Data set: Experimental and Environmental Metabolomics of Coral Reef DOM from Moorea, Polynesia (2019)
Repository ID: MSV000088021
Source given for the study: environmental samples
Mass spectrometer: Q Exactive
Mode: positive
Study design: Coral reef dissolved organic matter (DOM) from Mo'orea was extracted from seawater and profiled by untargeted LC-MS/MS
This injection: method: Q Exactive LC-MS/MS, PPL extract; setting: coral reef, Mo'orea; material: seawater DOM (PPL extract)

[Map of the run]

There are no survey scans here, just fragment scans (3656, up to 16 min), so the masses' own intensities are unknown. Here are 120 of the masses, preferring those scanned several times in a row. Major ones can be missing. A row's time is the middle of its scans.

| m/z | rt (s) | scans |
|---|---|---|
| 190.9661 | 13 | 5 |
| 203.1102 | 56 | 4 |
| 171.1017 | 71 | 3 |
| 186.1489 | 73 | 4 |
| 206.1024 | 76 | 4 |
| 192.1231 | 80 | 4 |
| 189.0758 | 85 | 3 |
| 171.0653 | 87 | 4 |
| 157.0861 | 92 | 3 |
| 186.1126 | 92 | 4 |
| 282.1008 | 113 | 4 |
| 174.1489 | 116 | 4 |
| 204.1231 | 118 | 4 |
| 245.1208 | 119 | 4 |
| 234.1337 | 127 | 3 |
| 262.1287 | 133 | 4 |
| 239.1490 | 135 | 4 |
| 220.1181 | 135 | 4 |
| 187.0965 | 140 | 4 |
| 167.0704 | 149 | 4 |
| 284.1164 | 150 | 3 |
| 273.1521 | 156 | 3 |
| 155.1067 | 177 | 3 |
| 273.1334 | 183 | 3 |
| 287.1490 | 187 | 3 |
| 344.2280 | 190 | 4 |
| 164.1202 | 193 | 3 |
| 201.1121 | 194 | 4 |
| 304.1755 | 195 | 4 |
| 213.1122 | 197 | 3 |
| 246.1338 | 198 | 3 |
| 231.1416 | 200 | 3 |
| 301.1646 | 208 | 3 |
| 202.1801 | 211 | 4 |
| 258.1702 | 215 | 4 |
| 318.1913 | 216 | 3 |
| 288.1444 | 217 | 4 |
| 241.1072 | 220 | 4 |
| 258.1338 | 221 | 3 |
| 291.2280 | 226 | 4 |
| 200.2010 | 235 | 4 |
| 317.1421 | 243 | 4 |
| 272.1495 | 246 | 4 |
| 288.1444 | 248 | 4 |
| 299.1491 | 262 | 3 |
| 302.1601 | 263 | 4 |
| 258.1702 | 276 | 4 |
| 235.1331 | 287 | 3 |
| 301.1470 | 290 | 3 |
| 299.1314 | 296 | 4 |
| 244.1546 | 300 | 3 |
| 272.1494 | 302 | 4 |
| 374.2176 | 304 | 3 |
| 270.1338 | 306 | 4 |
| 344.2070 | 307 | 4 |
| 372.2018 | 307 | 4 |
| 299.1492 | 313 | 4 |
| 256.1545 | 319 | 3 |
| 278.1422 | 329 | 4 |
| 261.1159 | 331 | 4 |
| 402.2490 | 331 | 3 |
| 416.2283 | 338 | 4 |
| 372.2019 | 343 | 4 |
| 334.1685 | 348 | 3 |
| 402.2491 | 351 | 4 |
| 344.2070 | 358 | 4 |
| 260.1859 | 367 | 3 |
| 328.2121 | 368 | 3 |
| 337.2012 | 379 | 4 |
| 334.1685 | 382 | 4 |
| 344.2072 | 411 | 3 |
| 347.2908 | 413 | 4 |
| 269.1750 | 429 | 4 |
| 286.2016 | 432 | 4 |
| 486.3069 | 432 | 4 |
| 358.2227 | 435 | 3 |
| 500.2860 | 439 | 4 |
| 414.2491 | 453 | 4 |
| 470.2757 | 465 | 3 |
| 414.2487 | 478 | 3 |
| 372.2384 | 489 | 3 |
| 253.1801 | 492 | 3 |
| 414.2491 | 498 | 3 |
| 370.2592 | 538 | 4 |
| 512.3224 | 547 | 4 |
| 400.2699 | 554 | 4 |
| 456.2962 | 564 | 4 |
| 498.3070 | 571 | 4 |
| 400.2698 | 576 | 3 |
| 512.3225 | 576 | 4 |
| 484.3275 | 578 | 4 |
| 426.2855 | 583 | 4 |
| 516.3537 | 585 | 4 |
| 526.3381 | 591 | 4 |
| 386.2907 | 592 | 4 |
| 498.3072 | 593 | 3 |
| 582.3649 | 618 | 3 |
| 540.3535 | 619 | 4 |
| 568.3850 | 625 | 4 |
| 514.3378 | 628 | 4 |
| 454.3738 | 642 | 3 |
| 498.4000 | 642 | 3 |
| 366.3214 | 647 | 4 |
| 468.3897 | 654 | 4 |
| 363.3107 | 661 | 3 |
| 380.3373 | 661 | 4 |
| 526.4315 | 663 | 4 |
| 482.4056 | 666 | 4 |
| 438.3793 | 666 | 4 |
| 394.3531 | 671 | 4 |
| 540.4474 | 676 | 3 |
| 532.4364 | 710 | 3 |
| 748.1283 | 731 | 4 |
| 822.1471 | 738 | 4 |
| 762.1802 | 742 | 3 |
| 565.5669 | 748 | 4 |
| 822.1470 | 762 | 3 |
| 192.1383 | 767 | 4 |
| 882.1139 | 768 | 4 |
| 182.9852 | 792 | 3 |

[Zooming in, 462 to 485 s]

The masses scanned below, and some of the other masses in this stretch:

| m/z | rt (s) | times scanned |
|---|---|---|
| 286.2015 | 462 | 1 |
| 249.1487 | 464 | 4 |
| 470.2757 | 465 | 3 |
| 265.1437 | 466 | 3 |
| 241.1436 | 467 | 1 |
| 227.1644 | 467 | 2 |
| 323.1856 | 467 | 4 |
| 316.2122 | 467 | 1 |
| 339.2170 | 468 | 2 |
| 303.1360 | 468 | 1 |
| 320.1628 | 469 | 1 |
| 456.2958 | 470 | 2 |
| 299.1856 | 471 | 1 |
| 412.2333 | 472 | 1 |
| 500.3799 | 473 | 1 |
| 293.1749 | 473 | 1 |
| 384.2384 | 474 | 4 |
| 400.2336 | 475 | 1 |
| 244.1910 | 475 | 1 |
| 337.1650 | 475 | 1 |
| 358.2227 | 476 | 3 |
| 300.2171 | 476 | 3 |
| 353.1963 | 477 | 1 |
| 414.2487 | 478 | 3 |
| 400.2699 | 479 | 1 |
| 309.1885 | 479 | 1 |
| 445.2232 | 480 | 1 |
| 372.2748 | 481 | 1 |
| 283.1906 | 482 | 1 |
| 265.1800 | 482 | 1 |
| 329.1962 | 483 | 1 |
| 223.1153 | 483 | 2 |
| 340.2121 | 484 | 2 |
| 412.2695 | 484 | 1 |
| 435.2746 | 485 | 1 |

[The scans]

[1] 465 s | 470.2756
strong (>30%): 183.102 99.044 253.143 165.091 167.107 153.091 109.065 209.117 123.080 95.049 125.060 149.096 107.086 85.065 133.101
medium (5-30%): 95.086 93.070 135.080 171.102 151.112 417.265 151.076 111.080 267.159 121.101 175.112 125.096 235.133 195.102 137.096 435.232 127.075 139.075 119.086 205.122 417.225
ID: Likely formula C24H36O8 ([M+NH4]+, ion C24H40NO8+). Confidence 0.80.
Peaks:
m/z 85.065 C5H9O+
m/z 93.070 C7H9+
m/z 95.049 C6H7O+
m/z 95.086 C7H11+
m/z 99.044 C5H7O2+
m/z 107.086 C8H11+
m/z 109.065 C7H9O+
m/z 111.080 C7H11O+
m/z 119.086 C9H11+
m/z 151.076 C9H11O2+
m/z 171.102 C9H15O3+
m/z 175.112 C12H15O+
m/z 183.102 C10H15O3+
m/z 195.102 C11H15O3+
m/z 205.122 C13H17O2+
m/z 209.117 C12H17O3+
m/z 235.133 C14H19O3+
m/z 253.143 C14H21O4+
m/z 267.159 C15H23O4+

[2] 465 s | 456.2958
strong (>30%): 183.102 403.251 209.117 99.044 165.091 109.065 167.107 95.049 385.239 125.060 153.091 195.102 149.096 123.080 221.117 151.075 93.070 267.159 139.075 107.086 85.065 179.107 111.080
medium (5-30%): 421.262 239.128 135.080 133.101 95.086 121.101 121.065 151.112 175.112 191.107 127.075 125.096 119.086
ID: Likely formula C24H38O7 ([M+NH4]+, ion C24H42NO7+). Confidence 0.89.
Peaks:
m/z 85.065 C5H9O+
m/z 93.070 C7H9+
m/z 95.049 C6H7O+
m/z 95.086 C7H11+
m/z 99.044 C5H7O2+
m/z 107.086 C8H11+
m/z 109.065 C7H9O+
m/z 111.080 C7H11O+
m/z 119.086 C9H11+
m/z 151.075 C9H11O2+
m/z 175.112 C12H15O+
m/z 179.107 C11H15O2+
m/z 183.102 C10H15O3+
m/z 191.107 C12H15O2+
m/z 195.102 C11H15O3+
m/z 209.117 C12H17O3+
m/z 221.117 C13H17O3+
m/z 239.128 C13H19O4+
m/z 267.159 C15H23O4+

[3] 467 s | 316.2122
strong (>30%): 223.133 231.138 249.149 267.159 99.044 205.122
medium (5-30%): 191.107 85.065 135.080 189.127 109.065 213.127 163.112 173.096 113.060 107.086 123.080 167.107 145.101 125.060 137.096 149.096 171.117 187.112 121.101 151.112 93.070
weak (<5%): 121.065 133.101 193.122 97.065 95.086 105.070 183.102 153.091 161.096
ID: Likely formula C16H26O5 ([M+NH4]+, ion C16H30NO5+). Confidence 0.98.
Peaks:
m/z 85.065 C5H9O+
m/z 93.070 C7H9+
m/z 95.086 C7H11+
m/z 97.065 C6H9O+
m/z 99.044 C5H7O2+
m/z 105.070 C8H9+
m/z 107.086 C8H11+
m/z 109.065 C7H9O+
m/z 113.060 C6H9O2+
m/z 161.096 C11H13O+
m/z 163.112 C11H15O+
m/z 171.117 C13H15+
m/z 173.096 C12H13O+
m/z 183.102 C10H15O3+
m/z 187.112 C13H15O+
m/z 189.127 C13H17O+
m/z 205.122 C13H17O2+
m/z 213.127 C15H17O+
m/z 223.133 C13H19O3+
m/z 231.138 C15H19O2+
m/z 249.149 C15H21O3+
m/z 267.159 C15H23O4+

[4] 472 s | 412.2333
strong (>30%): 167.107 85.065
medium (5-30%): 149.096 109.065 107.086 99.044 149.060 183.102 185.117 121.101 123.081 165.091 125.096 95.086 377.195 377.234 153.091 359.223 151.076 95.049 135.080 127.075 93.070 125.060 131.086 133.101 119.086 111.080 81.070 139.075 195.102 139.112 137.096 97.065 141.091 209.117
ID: Likely formula C21H30O7 ([M+NH4]+, ion C21H34NO7+). Confidence 0.83.
Peaks:
m/z 81.070 C6H9+
m/z 85.065 C5H9O+
m/z 93.070 C7H9+
m/z 95.049 C6H7O+
m/z 95.086 C7H11+
m/z 97.065 C6H9O+
m/z 99.044 C5H7O2+
m/z 107.086 C8H11+
m/z 109.065 C7H9O+
m/z 111.080 C7H11O+
m/z 119.086 C9H11+
m/z 131.086 C10H11+
m/z 139.112 C9H15O+
m/z 141.091 C8H13O2+
m/z 149.060 C9H9O2+
m/z 151.076 C9H11O2+
m/z 183.102 C10H15O3+
m/z 185.117 C10H17O3+
m/z 195.102 C11H15O3+
m/z 209.117 C12H17O3+
m/z 377.195 C21H29O6+

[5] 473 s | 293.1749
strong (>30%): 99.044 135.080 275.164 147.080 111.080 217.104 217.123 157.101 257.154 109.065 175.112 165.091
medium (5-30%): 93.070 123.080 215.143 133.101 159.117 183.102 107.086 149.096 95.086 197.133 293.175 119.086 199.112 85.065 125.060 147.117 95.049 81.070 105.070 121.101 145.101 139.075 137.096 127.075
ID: Composition C17H25O4+; not identified further. Confidence 1.00.
Peaks:
m/z 81.070 C6H9+
m/z 85.065 C5H9O+
m/z 93.070 C7H9+
m/z 95.049 C6H7O+
m/z 95.086 C7H11+
m/z 99.044 C5H7O2+
m/z 105.070 C8H9+
m/z 107.086 C8H11+
m/z 109.065 C7H9O+
m/z 111.080 C7H11O+
m/z 119.086 C9H11+
m/z 147.080 C10H11O+
m/z 147.117 C11H15+
m/z 157.101 C12H13+
m/z 159.117 C12H15+
m/z 175.112 C12H15O+
m/z 183.102 C10H15O3+
m/z 197.133 C15H17+
m/z 199.112 C14H15O+
m/z 215.143 C15H19O+
m/z 217.123 C14H17O2+
m/z 257.154 C17H21O2+
m/z 275.164 C17H23O3+
m/z 293.175 precursor

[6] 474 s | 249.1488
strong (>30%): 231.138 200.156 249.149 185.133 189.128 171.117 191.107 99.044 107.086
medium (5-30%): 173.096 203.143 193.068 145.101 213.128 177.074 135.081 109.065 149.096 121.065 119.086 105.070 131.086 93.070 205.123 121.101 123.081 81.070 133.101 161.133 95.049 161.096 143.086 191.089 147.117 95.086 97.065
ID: Composition C15H21O3+; not identified further. Confidence 1.00.
Peaks:
m/z 81.070 C6H9+
m/z 93.070 C7H9+
m/z 95.049 C6H7O+
m/z 95.086 C7H11+
m/z 97.065 C6H9O+
m/z 99.044 C5H7O2+
m/z 105.070 C8H9+
m/z 107.086 C8H11+
m/z 109.065 C7H9O+
m/z 119.086 C9H11+
m/z 131.086 C10H11+
m/z 143.086 C11H11+
m/z 147.117 C11H15+
m/z 161.096 C11H13O+
m/z 161.133 C12H17+
m/z 171.117 C13H15+
m/z 173.096 C12H13O+
m/z 185.133 C14H17+
m/z 189.128 C13H17O+
m/z 191.107 C12H15O2+
m/z 203.143 C14H19O+
m/z 205.123 C13H17O2+
m/z 213.128 C15H17O+
m/z 231.138 C15H19O2+
m/z 249.149 precursor

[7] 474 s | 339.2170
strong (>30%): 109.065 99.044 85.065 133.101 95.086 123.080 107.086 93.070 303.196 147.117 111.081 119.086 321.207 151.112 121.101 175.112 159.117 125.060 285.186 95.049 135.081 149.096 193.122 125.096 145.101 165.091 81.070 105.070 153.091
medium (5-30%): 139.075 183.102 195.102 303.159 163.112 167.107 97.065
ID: Composition C19H31O5+; not identified further. Confidence 1.00.
Peaks:
m/z 81.070 C6H9+
m/z 85.065 C5H9O+
m/z 93.070 C7H9+
m/z 95.049 C6H7O+
m/z 95.086 C7H11+
m/z 97.065 C6H9O+
m/z 99.044 C5H7O2+
m/z 105.070 C8H9+
m/z 107.086 C8H11+
m/z 109.065 C7H9O+
m/z 111.081 C7H11O+
m/z 119.086 C9H11+
m/z 147.117 C11H15+
m/z 159.117 C12H15+
m/z 163.112 C11H15O+
m/z 175.112 C12H15O+
m/z 183.102 C10H15O3+
m/z 193.122 C12H17O2+
m/z 195.102 C11H15O3+
m/z 285.186 C19H25O2+
m/z 303.196 C19H27O3+
m/z 321.207 C19H29O4+

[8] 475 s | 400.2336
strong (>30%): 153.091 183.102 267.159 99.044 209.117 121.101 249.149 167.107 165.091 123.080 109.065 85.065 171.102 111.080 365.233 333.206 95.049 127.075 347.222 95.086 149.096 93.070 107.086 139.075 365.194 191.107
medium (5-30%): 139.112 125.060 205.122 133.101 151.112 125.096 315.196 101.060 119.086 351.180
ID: Likely formula C20H30O7 ([M+NH4]+, ion C20H34NO7+). Confidence 0.93.
Peaks:
m/z 85.065 C5H9O+
m/z 93.070 C7H9+
m/z 95.049 C6H7O+
m/z 95.086 C7H11+
m/z 99.044 C5H7O2+
m/z 101.060 C5H9O2+
m/z 107.086 C8H11+
m/z 109.065 C7H9O+
m/z 111.080 C7H11O+
m/z 119.086 C9H11+
m/z 139.112 C9H15O+
m/z 171.102 C9H15O3+
m/z 183.102 C10H15O3+
m/z 191.107 C12H15O2+
m/z 205.122 C13H17O2+
m/z 209.117 C12H17O3+
m/z 249.149 C15H21O3+
m/z 267.159 C15H23O4+
m/z 351.180 C19H27O6+

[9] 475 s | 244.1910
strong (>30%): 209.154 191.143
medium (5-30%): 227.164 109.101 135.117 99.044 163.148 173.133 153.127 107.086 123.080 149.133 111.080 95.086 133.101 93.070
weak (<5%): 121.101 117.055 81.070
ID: Likely formula C13H22O3 ([M+NH4]+, ion C13H26NO3+). Confidence 0.97.
Peaks:
m/z 93.070 C7H9+
m/z 95.086 C7H11+
m/z 99.044 C5H7O2+
m/z 107.086 C8H11+
m/z 109.101 C8H13+
m/z 111.080 C7H11O+
m/z 135.117 C10H15+
m/z 149.133 C11H17+
m/z 153.127 C10H17O+
m/z 163.148 C12H19+
m/z 173.133 C13H17+
m/z 191.143 C13H19O+
m/z 209.154 C13H21O2+
m/z 227.164 C13H23O3+

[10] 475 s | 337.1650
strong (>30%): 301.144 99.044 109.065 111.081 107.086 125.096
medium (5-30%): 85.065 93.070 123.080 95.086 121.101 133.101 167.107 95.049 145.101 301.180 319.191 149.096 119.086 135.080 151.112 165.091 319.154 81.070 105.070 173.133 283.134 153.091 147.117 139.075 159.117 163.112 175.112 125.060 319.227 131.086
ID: Likely formula C18H24O6 ([M+H]+, ion C18H25O6+). Confidence 0.87.
Peaks:
m/z 81.070 C6H9+
m/z 85.065 C5H9O+
m/z 93.070 C7H9+
m/z 95.049 C6H7O+
m/z 95.086 C7H11+
m/z 99.044 C5H7O2+
m/z 105.070 C8H9+
m/z 107.086 C8H11+
m/z 109.065 C7H9O+
m/z 111.081 C7H11O+
m/z 119.086 C9H11+
m/z 131.086 C10H11+
m/z 147.117 C11H15+
m/z 159.117 C12H15+
m/z 163.112 C11H15O+
m/z 173.133 C13H17+
m/z 175.112 C12H15O+
m/z 283.134 C18H19O3+
m/z 301.144 C18H21O4+
m/z 319.154 C18H23O5+

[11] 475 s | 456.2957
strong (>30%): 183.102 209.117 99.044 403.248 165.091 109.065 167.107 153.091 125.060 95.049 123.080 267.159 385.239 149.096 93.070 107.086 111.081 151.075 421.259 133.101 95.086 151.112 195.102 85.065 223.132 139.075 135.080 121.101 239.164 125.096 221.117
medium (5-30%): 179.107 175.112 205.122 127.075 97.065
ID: Composition C24H42NO7+; not identified further. Confidence 0.91.
Peaks:
m/z 85.065 C5H9O+
m/z 93.070 C7H9+
m/z 95.049 C6H7O+
m/z 95.086 C7H11+
m/z 97.065 C6H9O+
m/z 99.044 C5H7O2+
m/z 107.086 C8H11+
m/z 109.065 C7H9O+
m/z 111.081 C7H11O+
m/z 151.075 C9H11O2+
m/z 175.112 C12H15O+
m/z 179.107 C11H15O2+
m/z 183.102 C10H15O3+
m/z 195.102 C11H15O3+
m/z 205.122 C13H17O2+
m/z 209.117 C12H17O3+
m/z 221.117 C13H17O3+
m/z 223.132 C13H19O3+
m/z 239.164 C14H23O3+
m/z 267.159 C15H23O4+
m/z 385.239 C24H33O4+
m/z 403.248 C24H35O5+
m/z 421.259 C24H37O6+

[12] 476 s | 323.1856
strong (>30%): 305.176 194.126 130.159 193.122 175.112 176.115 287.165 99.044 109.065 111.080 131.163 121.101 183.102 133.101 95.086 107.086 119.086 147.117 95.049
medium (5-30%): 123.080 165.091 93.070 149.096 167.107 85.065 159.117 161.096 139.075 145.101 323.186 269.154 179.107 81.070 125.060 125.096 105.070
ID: Composition C18H27O5+; not identified further. Confidence 1.00.
Peaks:
m/z 81.070 C6H9+
m/z 85.065 C5H9O+
m/z 93.070 C7H9+
m/z 95.049 C6H7O+
m/z 95.086 C7H11+
m/z 99.044 C5H7O2+
m/z 105.070 C8H9+
m/z 107.086 C8H11+
m/z 109.065 C7H9O+
m/z 111.080 C7H11O+
m/z 119.086 C9H11+
m/z 147.117 C11H15+
m/z 159.117 C12H15+
m/z 161.096 C11H13O+
m/z 175.112 C12H15O+
m/z 179.107 C11H15O2+
m/z 183.102 C10H15O3+
m/z 193.122 C12H17O2+
m/z 269.154 C18H21O2+
m/z 287.165 C18H23O3+
m/z 305.176 C18H25O4+
m/z 323.186 precursor

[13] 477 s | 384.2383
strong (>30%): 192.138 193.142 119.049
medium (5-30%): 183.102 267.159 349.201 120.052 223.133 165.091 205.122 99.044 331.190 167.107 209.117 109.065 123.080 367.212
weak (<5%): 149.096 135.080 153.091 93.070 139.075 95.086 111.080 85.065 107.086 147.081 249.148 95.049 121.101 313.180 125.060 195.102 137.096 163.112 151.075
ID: Composition C20H34NO6+; not identified further. Another ion of the same compound would help confirm this. Confidence 0.95.
Peaks:
m/z 85.065 C5H9O+
m/z 93.070 C7H9+
m/z 95.086 C7H11+
m/z 99.044 C5H7O2+
m/z 107.086 C8H11+
m/z 109.065 C7H9O+
m/z 111.080 C7H11O+
m/z 119.049 C8H7O+
m/z 183.102 C10H15O3+
m/z 192.138 C12H18NO+
m/z 205.122 C13H17O2+
m/z 209.117 C12H17O3+
m/z 223.133 C13H19O3+
m/z 267.159 C15H23O4+
m/z 331.190 C20H27O4+
m/z 349.201 C20H29O5+
m/z 367.212 C20H31O6+

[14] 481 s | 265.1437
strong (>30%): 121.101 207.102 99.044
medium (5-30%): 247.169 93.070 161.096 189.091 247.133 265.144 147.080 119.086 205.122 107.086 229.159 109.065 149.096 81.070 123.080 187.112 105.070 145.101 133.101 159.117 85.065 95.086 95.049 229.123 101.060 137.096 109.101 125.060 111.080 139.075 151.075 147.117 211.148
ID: Composition C15H21O4+; not identified further. Confidence 1.00.
Peaks:
m/z 81.070 C6H9+
m/z 85.065 C5H9O+
m/z 93.070 C7H9+
m/z 95.049 C6H7O+
m/z 95.086 C7H11+
m/z 99.044 C5H7O2+
m/z 101.060 C5H9O2+
m/z 105.070 C8H9+
m/z 107.086 C8H11+
m/z 109.065 C7H9O+
m/z 109.101 C8H13+
m/z 111.080 C7H11O+
m/z 119.086 C9H11+
m/z 147.080 C10H11O+
m/z 147.117 C11H15+
m/z 151.075 C9H11O2+
m/z 159.117 C12H15+
m/z 161.096 C11H13O+
m/z 187.112 C13H15O+
m/z 189.091 C12H13O2+
m/z 205.122 C13H17O2+
m/z 207.102 C12H15O3+
m/z 229.123 C15H17O2+
m/z 247.133 C15H19O3+
m/z 265.144 precursor

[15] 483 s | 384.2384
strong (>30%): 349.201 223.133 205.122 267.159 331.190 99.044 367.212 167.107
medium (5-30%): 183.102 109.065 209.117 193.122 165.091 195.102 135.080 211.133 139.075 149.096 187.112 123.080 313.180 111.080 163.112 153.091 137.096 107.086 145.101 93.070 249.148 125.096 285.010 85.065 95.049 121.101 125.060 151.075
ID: Likely formula C20H30O6 ([M+NH4]+, ion C20H34NO6+). Confidence 0.98.
Peaks:
m/z 85.065 C5H9O+
m/z 93.070 C7H9+
m/z 95.049 C6H7O+
m/z 99.044 C5H7O2+
m/z 107.086 C8H11+
m/z 109.065 C7H9O+
m/z 111.080 C7H11O+
m/z 151.075 C9H11O2+
m/z 163.112 C11H15O+
m/z 183.102 C10H15O3+
m/z 187.112 C13H15O+
m/z 193.122 C12H17O2+
m/z 195.102 C11H15O3+
m/z 205.122 C13H17O2+
m/z 209.117 C12H17O3+
m/z 211.133 C12H19O3+
m/z 223.133 C13H19O3+
m/z 249.148 C15H21O3+
m/z 267.159 C15H23O4+
m/z 313.180 C20H25O3+
m/z 331.190 C20H27O4+
m/z 349.201 C20H29O5+
m/z 367.212 C20H31O6+

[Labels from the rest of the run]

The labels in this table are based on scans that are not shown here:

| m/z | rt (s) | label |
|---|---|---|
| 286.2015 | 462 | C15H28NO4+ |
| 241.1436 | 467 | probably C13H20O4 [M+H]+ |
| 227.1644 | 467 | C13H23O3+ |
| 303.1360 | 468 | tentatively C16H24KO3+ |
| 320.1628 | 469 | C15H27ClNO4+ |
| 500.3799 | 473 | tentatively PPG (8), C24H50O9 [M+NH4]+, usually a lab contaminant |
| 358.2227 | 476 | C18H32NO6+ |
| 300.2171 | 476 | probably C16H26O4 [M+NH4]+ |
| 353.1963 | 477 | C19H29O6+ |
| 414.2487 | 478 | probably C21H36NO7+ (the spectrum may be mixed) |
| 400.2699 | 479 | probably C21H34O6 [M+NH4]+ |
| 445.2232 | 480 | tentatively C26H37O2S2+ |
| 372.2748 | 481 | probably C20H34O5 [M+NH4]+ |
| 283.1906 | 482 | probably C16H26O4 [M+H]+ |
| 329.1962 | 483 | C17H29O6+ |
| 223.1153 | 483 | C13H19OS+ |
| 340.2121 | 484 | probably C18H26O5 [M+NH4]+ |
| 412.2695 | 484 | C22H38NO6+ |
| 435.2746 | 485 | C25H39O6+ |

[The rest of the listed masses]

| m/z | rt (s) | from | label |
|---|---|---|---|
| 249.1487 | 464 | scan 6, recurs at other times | C15H21O3+ (perhaps background, or a peak's tail) |
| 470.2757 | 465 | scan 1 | probably C24H36O8 [M+NH4]+ |
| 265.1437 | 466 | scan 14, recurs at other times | C15H21O4+ (perhaps background, or a peak's tail) |
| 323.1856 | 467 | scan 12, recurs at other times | C18H27O5+ (perhaps background, or a peak's tail) |
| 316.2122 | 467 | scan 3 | probably C16H26O5 [M+NH4]+ |
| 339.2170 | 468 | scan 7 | C19H31O5+ |
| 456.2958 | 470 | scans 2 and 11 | probably C24H38O7 [M+NH4]+ |
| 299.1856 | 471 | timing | probably [M+H]+ of the molecule that gives 316.2122 (C16H26O5) |
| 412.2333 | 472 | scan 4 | probably C21H30O7 [M+NH4]+ |
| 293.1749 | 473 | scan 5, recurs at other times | C17H25O4+ (perhaps background, or a peak's tail) |
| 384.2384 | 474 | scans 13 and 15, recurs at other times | probably C20H30O6 [M+NH4]+ (perhaps background, or a peak's tail) |
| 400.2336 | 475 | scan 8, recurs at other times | probably C20H30O7 [M+NH4]+ (perhaps background, or a peak's tail) |
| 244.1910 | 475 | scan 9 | probably C13H22O3 [M+NH4]+ |
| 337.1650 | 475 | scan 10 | probably C18H24O6 [M+H]+ |
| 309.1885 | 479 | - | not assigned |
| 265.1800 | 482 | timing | probably [M+H-H2O]+ of the molecule that gives 283.1906 (C16H26O4) |

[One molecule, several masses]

- At 467 s, 2 masses probably come from one molecule, C16H26O5: 316.2122 [M+NH4]+ and 299.1856 [M+H]+.
- At 482 s, 2 masses probably come from one molecule, C16H26O4: 283.1906 [M+H]+ and 265.1800 [M+H-H2O]+.